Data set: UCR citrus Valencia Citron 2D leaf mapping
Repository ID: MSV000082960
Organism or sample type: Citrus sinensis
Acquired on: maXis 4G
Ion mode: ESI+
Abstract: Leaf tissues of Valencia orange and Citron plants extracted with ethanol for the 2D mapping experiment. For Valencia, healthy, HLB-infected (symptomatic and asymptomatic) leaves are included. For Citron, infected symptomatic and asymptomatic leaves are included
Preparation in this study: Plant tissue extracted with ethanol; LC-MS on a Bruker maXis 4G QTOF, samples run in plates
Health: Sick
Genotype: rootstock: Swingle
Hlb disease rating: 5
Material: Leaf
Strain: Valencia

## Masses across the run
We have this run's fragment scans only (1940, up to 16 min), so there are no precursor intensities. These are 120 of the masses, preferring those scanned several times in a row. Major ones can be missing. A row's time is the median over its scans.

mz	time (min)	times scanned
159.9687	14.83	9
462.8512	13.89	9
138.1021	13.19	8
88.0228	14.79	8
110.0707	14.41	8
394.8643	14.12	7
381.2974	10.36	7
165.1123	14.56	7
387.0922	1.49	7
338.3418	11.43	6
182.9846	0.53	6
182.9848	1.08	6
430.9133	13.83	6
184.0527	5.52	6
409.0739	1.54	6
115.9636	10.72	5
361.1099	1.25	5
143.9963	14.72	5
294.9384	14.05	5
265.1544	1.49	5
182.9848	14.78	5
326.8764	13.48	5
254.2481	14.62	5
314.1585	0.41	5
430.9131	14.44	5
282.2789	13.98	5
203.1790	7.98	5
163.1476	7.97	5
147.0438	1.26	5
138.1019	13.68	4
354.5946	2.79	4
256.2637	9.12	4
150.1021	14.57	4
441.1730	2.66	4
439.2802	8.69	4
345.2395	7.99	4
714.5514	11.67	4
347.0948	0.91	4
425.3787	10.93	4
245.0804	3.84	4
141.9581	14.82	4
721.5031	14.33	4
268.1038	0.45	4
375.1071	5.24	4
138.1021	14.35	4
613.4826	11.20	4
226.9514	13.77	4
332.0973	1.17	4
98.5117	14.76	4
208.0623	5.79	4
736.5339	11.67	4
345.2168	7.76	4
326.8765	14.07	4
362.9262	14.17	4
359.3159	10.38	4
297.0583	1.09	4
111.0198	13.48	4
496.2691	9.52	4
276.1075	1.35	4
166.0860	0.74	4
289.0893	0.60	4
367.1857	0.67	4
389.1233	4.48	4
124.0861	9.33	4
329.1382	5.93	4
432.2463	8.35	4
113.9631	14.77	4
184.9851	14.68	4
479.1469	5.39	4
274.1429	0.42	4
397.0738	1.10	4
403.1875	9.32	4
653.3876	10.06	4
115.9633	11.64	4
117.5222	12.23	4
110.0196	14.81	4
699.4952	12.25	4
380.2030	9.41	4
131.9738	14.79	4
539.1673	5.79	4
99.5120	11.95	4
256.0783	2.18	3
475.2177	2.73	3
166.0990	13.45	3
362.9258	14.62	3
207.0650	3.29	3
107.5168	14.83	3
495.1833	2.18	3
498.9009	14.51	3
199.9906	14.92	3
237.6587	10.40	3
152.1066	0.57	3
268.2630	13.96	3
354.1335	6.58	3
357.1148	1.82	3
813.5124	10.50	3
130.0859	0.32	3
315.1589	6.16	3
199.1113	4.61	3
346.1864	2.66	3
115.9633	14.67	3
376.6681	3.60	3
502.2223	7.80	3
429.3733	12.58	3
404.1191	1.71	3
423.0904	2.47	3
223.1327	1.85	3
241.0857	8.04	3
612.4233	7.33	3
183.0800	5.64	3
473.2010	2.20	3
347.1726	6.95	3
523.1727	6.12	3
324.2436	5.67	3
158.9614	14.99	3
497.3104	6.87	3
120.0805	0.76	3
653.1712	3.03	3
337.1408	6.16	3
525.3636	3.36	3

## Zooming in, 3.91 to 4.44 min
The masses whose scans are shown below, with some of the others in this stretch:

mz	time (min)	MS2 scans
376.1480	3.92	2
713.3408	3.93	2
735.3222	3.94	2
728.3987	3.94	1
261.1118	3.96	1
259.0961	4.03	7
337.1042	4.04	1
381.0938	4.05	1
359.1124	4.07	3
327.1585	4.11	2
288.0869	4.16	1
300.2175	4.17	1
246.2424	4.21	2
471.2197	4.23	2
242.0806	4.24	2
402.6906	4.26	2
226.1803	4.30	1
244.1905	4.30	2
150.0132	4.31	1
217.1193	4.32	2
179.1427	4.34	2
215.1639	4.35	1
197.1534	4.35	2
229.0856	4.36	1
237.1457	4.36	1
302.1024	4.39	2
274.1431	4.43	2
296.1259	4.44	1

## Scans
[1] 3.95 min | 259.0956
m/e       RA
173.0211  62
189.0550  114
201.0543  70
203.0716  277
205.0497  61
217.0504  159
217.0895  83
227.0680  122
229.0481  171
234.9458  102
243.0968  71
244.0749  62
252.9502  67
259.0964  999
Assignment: Ion C15H15O4+, likely [M+H]+ of C15H14O4; structure open.

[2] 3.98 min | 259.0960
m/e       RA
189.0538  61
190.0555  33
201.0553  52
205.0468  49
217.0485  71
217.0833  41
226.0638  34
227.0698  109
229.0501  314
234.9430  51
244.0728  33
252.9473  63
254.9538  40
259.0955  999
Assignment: Ion C15H15O4+, likely [M+H]+ of C15H14O4; structure open.
Peak assignments: 189.0538 C11H9O3+ loss of C4H6O; 201.0553 C12H9O3+ loss of C3H6O; 217.0485 C12H9O4+ loss of C3H6; 217.0833 C13H13O3+ loss of C2H2O; 227.0698 C14H11O3+ loss of CH4O; 229.0501 C13H9O4+ loss of C2H6; 259.0955 precursor

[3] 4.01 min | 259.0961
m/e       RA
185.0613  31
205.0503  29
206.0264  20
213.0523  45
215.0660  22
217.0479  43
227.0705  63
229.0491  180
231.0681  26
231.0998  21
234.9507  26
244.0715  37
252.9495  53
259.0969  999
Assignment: Tentatively Xanthoxyletin, COc1c2c(cc3oc(=O)ccc13)OC(C)(C)C=C2 or a related isomer (C15H14O4, [M+H]+). Likely class: Coumarins and derivatives.
Ranked candidates for C15H14O4 [M+H]+: 25% Xanthoxyletin, COc1c2c(cc3oc(=O)ccc13)OC(C)(C)C=C2; 14% 4-methoxy-8,8-dimethylpyrano[2,3-f]chromen-2-one, COc1cc(=O)oc2c3c(ccc12)OC(C)(C)C=C3; 8% Alloxanthoxyletin, COc1cc2oc(=O)ccc2c2c1C=CC(C)(C)O2; 5% 5-Methoxyseselin, COc1cc2c(c3oc(=O)ccc13)C=CC(C)(C)O2; 5% 5-methoxy-2,2-dimethylpyrano[3,2-h]chromen-9-one, COc1cc2ccc(=O)oc2c2c1C=CC(C)(C)O2; 43% none of these
Peak assignments: 205.0503 C11H9O4+ loss of C4H6; 213.0523 C13H9O3+ loss of C2H6O; 217.0479 C12H9O4+ loss of C3H6; 227.0705 C14H11O3+ loss of CH4O; 229.0491 C13H9O4+ loss of C2H6; 231.0998 C14H15O3+ loss of CO; 259.0969 precursor

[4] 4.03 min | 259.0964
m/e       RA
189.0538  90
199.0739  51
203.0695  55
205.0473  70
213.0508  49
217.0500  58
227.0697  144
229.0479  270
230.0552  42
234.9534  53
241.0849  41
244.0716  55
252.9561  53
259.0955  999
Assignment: Ion C15H15O4+, likely [M+H]+ of C15H14O4; structure open.
Ranked candidates for C15H14O4 [M+H]+: 24% Xanthoxyletin, COc1c2c(cc3oc(=O)ccc13)OC(C)(C)C=C2; 7% 5-Methoxyseselin, COc1cc2c(c3oc(=O)ccc13)C=CC(C)(C)O2; 69% none of these
Peak assignments: 189.0538 C11H9O3+ loss of C4H6O; 199.0739 C13H11O2+ loss of C2H4O2; 203.0695 C12H11O3+ loss of C3H4O; 205.0473 C11H9O4+ loss of C4H6; 217.0500 C12H9O4+ loss of C3H6; 227.0697 C14H11O3+ loss of CH4O; 229.0479 C13H9O4+ loss of C2H6; 241.0849 C15H13O3+ loss of H2O; 259.0955 precursor

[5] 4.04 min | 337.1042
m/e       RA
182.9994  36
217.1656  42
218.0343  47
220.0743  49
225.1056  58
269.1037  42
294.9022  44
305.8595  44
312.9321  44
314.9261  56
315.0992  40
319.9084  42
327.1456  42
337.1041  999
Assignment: Tentative composition C18H18NaO5+. This scan alone may not settle the call.

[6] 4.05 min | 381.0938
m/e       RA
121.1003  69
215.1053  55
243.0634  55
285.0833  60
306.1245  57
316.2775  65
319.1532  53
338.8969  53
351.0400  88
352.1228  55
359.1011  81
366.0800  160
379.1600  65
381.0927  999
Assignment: Tentative composition C19H18NaO7+. This scan alone may not settle the call.

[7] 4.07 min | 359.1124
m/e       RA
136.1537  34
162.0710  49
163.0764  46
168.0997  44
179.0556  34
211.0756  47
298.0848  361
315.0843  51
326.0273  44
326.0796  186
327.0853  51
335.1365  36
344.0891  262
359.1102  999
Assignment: Ion C19H19O7+, likely [M+H]+ of C19H18O7; structure open. Likely class: Flavonoids.
Peak assignments: 163.0764 C10H11O2+ loss of C9H8O5; 179.0556 C6H11O6+ loss of C13H8O; 211.0756 C14H11O2+ loss of C5H8O5; 315.0843 C17H15O6+ loss of C2H4O; 359.1102 precursor

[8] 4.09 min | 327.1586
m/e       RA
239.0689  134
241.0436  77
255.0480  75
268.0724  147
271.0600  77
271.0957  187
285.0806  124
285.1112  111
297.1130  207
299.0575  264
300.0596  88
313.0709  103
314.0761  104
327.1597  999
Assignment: Tentative composition C20H23O4+.

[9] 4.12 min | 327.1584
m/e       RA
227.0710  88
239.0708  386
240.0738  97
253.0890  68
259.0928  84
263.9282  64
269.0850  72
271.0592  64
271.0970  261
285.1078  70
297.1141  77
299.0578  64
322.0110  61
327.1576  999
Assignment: Ion C20H23O4+, likely [M+H]+ of C20H22O4; structure open.

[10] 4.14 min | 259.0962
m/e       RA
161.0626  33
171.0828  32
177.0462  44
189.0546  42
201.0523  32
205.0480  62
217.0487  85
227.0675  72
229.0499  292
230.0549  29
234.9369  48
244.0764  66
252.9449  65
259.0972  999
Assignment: Ion C15H15O4+, likely [M+H]+ of C15H14O4; structure open.
Ranked candidates for C15H14O4 [M+H]+: 9% 5-Methoxyseselin, COc1cc2c(c3oc(=O)ccc13)C=CC(C)(C)O2; 6% 4-methoxy-8,8-dimethylpyrano[2,3-f]chromen-2-one, COc1cc(=O)oc2c3c(ccc12)OC(C)(C)C=C3; 5% Alloxanthoxyletin, COc1cc2oc(=O)ccc2c2c1C=CC(C)(C)O2; 4% Xanthoxyletin, COc1c2c(cc3oc(=O)ccc13)OC(C)(C)C=C2; 76% none of these
Peak assignments: 189.0546 C11H9O3+ loss of C4H6O; 201.0523 C12H9O3+ loss of C3H6O; 205.0480 C11H9O4+ loss of C4H6; 217.0487 C12H9O4+ loss of C3H6; 227.0675 C14H11O3+ loss of CH4O; 229.0499 C13H9O4+ loss of C2H6; 259.0972 precursor

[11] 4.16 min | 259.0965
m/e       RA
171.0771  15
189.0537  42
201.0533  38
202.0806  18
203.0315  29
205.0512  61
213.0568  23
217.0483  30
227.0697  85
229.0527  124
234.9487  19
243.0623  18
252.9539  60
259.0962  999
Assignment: Ion formula C15H15O4+; adduct and structure open.

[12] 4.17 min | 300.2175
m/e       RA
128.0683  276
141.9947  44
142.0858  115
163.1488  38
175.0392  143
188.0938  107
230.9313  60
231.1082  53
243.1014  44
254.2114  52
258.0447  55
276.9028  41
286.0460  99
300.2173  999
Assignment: Tentative composition C16H30NO4+.

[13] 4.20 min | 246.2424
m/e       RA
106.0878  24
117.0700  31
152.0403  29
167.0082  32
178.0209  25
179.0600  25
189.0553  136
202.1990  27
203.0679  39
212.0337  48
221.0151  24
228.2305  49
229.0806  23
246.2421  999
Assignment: Tentative composition C14H32NO2+.

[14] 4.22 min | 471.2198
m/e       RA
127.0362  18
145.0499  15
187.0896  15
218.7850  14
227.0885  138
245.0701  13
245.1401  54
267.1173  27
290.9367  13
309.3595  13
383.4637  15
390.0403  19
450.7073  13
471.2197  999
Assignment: Ion C21H36NaO10+, likely [M+Na]+ of C21H36O10; structure open. This scan alone may not settle the call.
Peak assignments: 127.0362 C4H8NaO3+; 145.0499 C6H9O4+; 227.0885 C9H16NaO5+; 267.1173 C12H20NaO5+; 471.2197 precursor

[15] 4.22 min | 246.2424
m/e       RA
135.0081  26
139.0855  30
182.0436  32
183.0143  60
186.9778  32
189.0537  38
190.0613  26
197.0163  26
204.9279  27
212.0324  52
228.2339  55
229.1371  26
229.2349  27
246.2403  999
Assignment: Tentative composition C14H32NO2+.

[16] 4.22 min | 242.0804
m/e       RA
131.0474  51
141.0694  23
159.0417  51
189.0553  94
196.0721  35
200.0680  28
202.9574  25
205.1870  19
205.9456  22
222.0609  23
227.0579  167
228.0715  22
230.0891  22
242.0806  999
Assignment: Tentative composition C14H12NO3+.
Peak assignments: 131.0474 C9H7O+ loss of C5H5NO2; 141.0694 C11H9+ loss of C3H3NO3; 189.0553 C11H9O3+ loss of C3H3N; 242.0806 precursor

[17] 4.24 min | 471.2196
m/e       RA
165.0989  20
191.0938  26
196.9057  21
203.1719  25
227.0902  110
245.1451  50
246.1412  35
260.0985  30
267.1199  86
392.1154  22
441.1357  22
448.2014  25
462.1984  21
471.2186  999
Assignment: Ion formula C21H36NaO10+; adduct and structure open. This scan alone may not settle the call.

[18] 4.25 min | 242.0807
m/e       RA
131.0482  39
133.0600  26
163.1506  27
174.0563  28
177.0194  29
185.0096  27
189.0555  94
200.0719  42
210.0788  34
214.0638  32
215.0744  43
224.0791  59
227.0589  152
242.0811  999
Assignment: Tentative composition C14H12NO3+.
Ranked candidates: 25% Skimmianine, COc1ccc2c(OC)c3ccoc3nc2c1OC as [M+H-H2O]+; 4% Koeniginequinone A, COc1ccc2c3c([nH]c2c1)C(=O)C=C(C)C3=O as [M+H]+; 4% 3-methoxyacridine-2,4-diol, COc1c(O)cc2cc3ccccc3nc2c1O as [M+H]+; 67% none of these
Peak assignments: 131.0482 C9H7O+ loss of C5H5NO2; 189.0555 C11H9O3+ loss of C3H3N; 200.0719 C12H10NO2+ loss of C2H2O; 242.0811 precursor

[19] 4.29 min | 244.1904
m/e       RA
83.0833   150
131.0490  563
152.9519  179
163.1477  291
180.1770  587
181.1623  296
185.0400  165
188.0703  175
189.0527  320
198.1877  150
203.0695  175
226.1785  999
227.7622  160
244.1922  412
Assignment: Ion C13H26NO3+, likely [M+H]+ of C13H25NO3; structure open.

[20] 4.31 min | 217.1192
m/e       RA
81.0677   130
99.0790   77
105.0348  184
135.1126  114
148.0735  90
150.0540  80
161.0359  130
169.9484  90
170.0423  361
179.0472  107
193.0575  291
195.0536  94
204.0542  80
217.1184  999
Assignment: Ion formula C12H18NaO2+; adduct and structure open. This ion alone may not settle the call.

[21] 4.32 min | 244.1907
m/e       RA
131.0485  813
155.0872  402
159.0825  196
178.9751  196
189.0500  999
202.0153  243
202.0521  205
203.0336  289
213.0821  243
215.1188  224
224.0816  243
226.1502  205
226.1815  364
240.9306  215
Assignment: Tentative composition C13H26NO3+. This scan alone may not settle the call.

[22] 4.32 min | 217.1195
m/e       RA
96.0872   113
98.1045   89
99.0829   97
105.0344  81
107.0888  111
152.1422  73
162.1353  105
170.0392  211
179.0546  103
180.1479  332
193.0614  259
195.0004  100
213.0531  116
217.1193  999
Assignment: Ion formula C12H18NaO2+; adduct and structure open. This ion alone may not settle the call. Some main peaks are unassigned, so the spectrum may be mixed.

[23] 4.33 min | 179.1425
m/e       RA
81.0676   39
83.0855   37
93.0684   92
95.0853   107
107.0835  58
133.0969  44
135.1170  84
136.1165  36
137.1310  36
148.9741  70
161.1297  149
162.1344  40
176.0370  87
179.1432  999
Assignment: Ion C12H19O+, likely [M+H]+ of C12H18O; structure open.

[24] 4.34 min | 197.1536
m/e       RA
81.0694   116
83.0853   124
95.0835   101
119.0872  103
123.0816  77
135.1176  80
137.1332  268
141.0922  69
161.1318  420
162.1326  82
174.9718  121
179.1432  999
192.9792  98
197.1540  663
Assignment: Ion C12H21O2+, likely [M+H]+ of C12H20O2; structure open.
Peak assignments: 81.0694 C6H9+ loss of C6H12O2; 83.0853 C6H11+ loss of C6H10O2; 135.1176 C10H15+ loss of C2H6O2; 137.1332 C10H17+ loss of C2H4O2; 161.1318 C12H17+ loss of 2 H2O; 179.1432 C12H19O+ loss of H2O; 197.1540 precursor

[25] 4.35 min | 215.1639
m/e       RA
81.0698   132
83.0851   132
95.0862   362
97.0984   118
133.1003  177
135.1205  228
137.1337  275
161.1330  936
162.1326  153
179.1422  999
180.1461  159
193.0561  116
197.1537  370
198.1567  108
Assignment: Ion C12H23O3+, likely [M+H]+ of C12H22O3; structure open.
Peak assignments: 81.0698 C6H9+ loss of C6H14O3; 83.0851 C6H11+ loss of C6H12O3; 95.0862 C7H11+ loss of C5H12O3; 133.1003 C10H13+; 161.1330 C12H17+ loss of 3 H2O; 179.1422 C12H19O+ loss of 2 H2O; 197.1537 C12H21O2+ loss of H2O

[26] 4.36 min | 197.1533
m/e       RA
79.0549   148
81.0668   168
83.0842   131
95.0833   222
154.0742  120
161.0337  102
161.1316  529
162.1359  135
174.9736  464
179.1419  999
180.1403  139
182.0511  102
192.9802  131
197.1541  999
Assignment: Appears at about the same time as scan 25, and together they fit one molecule, C12H22O3, as [M+H]+ there and [M+H-H2O]+ here. So this ion is probably C12H21O2+.
Ranked candidates for C12H20O2 [M+H]+: 14% 5,8a-dimethyl-2,3,5,6,7,8-hexahydro-1H-naphthalene-2,3-diol, CC1CCCC2(C)CC(O)C(O)C=C12; 9% 6-Dodecen-4-olide, CCCCCC=CCC1CCC(=O)O1; 6% 2,3,7a-trimethyl-1,2,4,5,6,7-hexahydroindene-1,6-diol, CC1=C2CCC(O)CC2(C)C(O)C1C; 3% Dodec-5Z-en-4R-olide, CCCCCCC=CC1CCC(=O)O1; 68% none of these
Peak assignments: 79.0549 C6H7+ loss of C6H14O2; 83.0842 C6H11+ loss of C6H10O2; 161.1316 C12H17+ loss of 2 H2O; 179.1419 C12H19O+ loss of H2O; 197.1541 precursor

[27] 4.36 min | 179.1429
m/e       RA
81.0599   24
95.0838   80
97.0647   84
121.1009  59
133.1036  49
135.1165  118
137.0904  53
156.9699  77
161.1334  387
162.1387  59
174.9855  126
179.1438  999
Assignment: Elutes with scan 24, and the two masses fit one molecule, C12H20O2, as [M+H]+ there and [M+H-H2O]+ here. The ion is then C12H19O+.
Ranked candidates: 10% Bicyclo[4.3.0]nonan-2-one, 8-isopropylidene-, CC(C)=C1CC2CCCC(=O)C2C1 as [M+H]+; 10% 2-cyclohexylidenecyclohexan-1-one, O=C1CCCCC1=C1CCCCC1 as [M+H]+; 7% 6-Dodecen-4-olide, CCCCCC=CCC1CCC(=O)O1 as [M+H-H2O]+; 4% 1-butylbicyclo[3.2.1]oct-6-en-2-one, CCCCC12C=CC(CCC1=O)C2 as [M+H]+; 69% none of these
Peak assignments: 95.0838 C7H11+ loss of C5H8O; 97.0647 C6H9O+ loss of C6H10; 121.1009 C9H13+ loss of C3H6O; 135.1165 C10H15+ loss of C2H4O; 161.1334 C12H17+ loss of H2O; 179.1438 precursor

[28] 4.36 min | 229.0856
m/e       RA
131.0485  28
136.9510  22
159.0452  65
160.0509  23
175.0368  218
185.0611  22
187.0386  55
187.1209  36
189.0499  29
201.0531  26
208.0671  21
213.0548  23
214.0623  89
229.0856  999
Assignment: Ion formula C14H13O3+; adduct and structure open. This scan alone may not settle the call.

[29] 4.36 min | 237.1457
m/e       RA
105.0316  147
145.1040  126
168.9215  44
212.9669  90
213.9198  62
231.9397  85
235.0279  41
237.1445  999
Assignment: Comes out with scan 25, and the two masses fit one molecule, C12H22O3, as [M+H]+ there and [M+Na]+ here. That would make the ion C12H22NaO3+.

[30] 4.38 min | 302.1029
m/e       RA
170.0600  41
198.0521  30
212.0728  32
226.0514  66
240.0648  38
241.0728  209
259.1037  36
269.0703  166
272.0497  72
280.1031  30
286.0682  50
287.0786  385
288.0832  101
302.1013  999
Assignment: Ion C16H16NO5+, likely [M+H]+ of C16H15NO5; structure open. Likely class: Quinolines and derivatives.
Ranked candidates for C16H15NO5 [M+H]+: 15% Citpressine I, COc1cc(O)c2c(=O)c3ccc(O)c(OC)c3n(C)c2c1; 5% grandisine I, COc1cc(O)c2c(=O)c3ccc(OC)c(O)c3n(C)c2c1; 80% none of these
Peak assignments: 170.0600 C11H8NO+ loss of C5H8O4; 226.0514 C13H8NO3+ loss of C3H8O2; 240.0648 C14H10NO3+ loss of C2H6O2; 286.0682 C15H12NO5+ loss of CH4; 302.1013 precursor

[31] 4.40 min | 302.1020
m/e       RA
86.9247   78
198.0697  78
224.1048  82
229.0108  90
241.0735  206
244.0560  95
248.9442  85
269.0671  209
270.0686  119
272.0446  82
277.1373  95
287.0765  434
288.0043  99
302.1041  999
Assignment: Tentative composition C16H16NO5+.

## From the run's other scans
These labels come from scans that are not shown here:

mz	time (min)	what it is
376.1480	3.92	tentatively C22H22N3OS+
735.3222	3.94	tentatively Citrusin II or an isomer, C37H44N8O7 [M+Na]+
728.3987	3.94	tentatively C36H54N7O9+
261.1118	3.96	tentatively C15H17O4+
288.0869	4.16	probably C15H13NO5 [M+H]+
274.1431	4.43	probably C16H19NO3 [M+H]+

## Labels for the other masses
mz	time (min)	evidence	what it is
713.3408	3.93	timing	probably [M+H]+ of the molecule that gives 735.3222 (tentatively Citrusin II or an isomer)
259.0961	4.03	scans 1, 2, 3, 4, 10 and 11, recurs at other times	tentatively Xanthoxyletin or an isomer, C15H14O4 [M+H]+ (perhaps background, or a peak's tail)
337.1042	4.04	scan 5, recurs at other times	tentatively C18H18NaO5+ (perhaps background, or a peak's tail)
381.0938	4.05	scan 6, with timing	probably [M+Na]+ of the molecule that gives 359.1124 (C19H18O7)
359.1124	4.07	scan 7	probably C19H18O7 [M+H]+
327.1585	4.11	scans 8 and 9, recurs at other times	probably C20H22O4 [M+H]+ (perhaps background, or a peak's tail)
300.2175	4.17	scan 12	tentatively C16H30NO4+
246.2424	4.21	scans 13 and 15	tentatively C14H32NO2+
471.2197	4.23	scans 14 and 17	probably C21H36O10 [M+Na]+
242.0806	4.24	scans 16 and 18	tentatively C14H12NO3+
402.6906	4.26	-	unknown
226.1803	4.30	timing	probably [M+H-H2O]+ of the molecule that gives 244.1905 (C13H25NO3)
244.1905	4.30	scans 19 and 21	probably C13H25NO3 [M+H]+
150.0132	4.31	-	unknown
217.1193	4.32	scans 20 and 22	probably C12H18NaO2+
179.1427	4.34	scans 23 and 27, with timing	probably [M+H-2H2O]+ of the molecule that gives 215.1639 (C12H22O3)
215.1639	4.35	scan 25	probably C12H22O3 [M+H]+
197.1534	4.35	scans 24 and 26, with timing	probably [M+H-H2O]+ of the molecule that gives 215.1639 (C12H22O3)
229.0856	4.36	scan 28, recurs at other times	probably C14H13O3+ (perhaps background, or a peak's tail)
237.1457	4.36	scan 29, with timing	probably [M+Na]+ of the molecule that gives 215.1639 (C12H22O3)
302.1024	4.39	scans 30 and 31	probably C16H15NO5 [M+H]+
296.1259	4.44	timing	probably [M+Na]+ of the molecule that gives 274.1431 (C16H19NO3)

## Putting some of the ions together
- At 3.94 min, 2 masses probably come from one molecule, tentatively Citrusin II or an isomer (C37H44N8O7): 735.3222 [M+Na]+ and 713.3408 [M+H]+.
- At 4.07 min, 2 masses probably come from one molecule, C19H18O7: 359.1124 [M+H]+ and 381.0938 [M+Na]+.
- At 4.30 min, 2 masses probably come from one molecule, C13H25NO3: 244.1905 [M+H]+ and 226.1803 [M+H-H2O]+.
- At 4.35 min, 4 masses probably come from one molecule, C12H22O3: 215.1639 [M+H]+, 237.1457 [M+Na]+, 197.1534 [M+H-H2O]+ and 179.1427 [M+H-2H2O]+.
- At 4.43 min, 2 masses probably come from one molecule, C16H19NO3: 274.1431 [M+H]+ and 296.1259 [M+Na]+.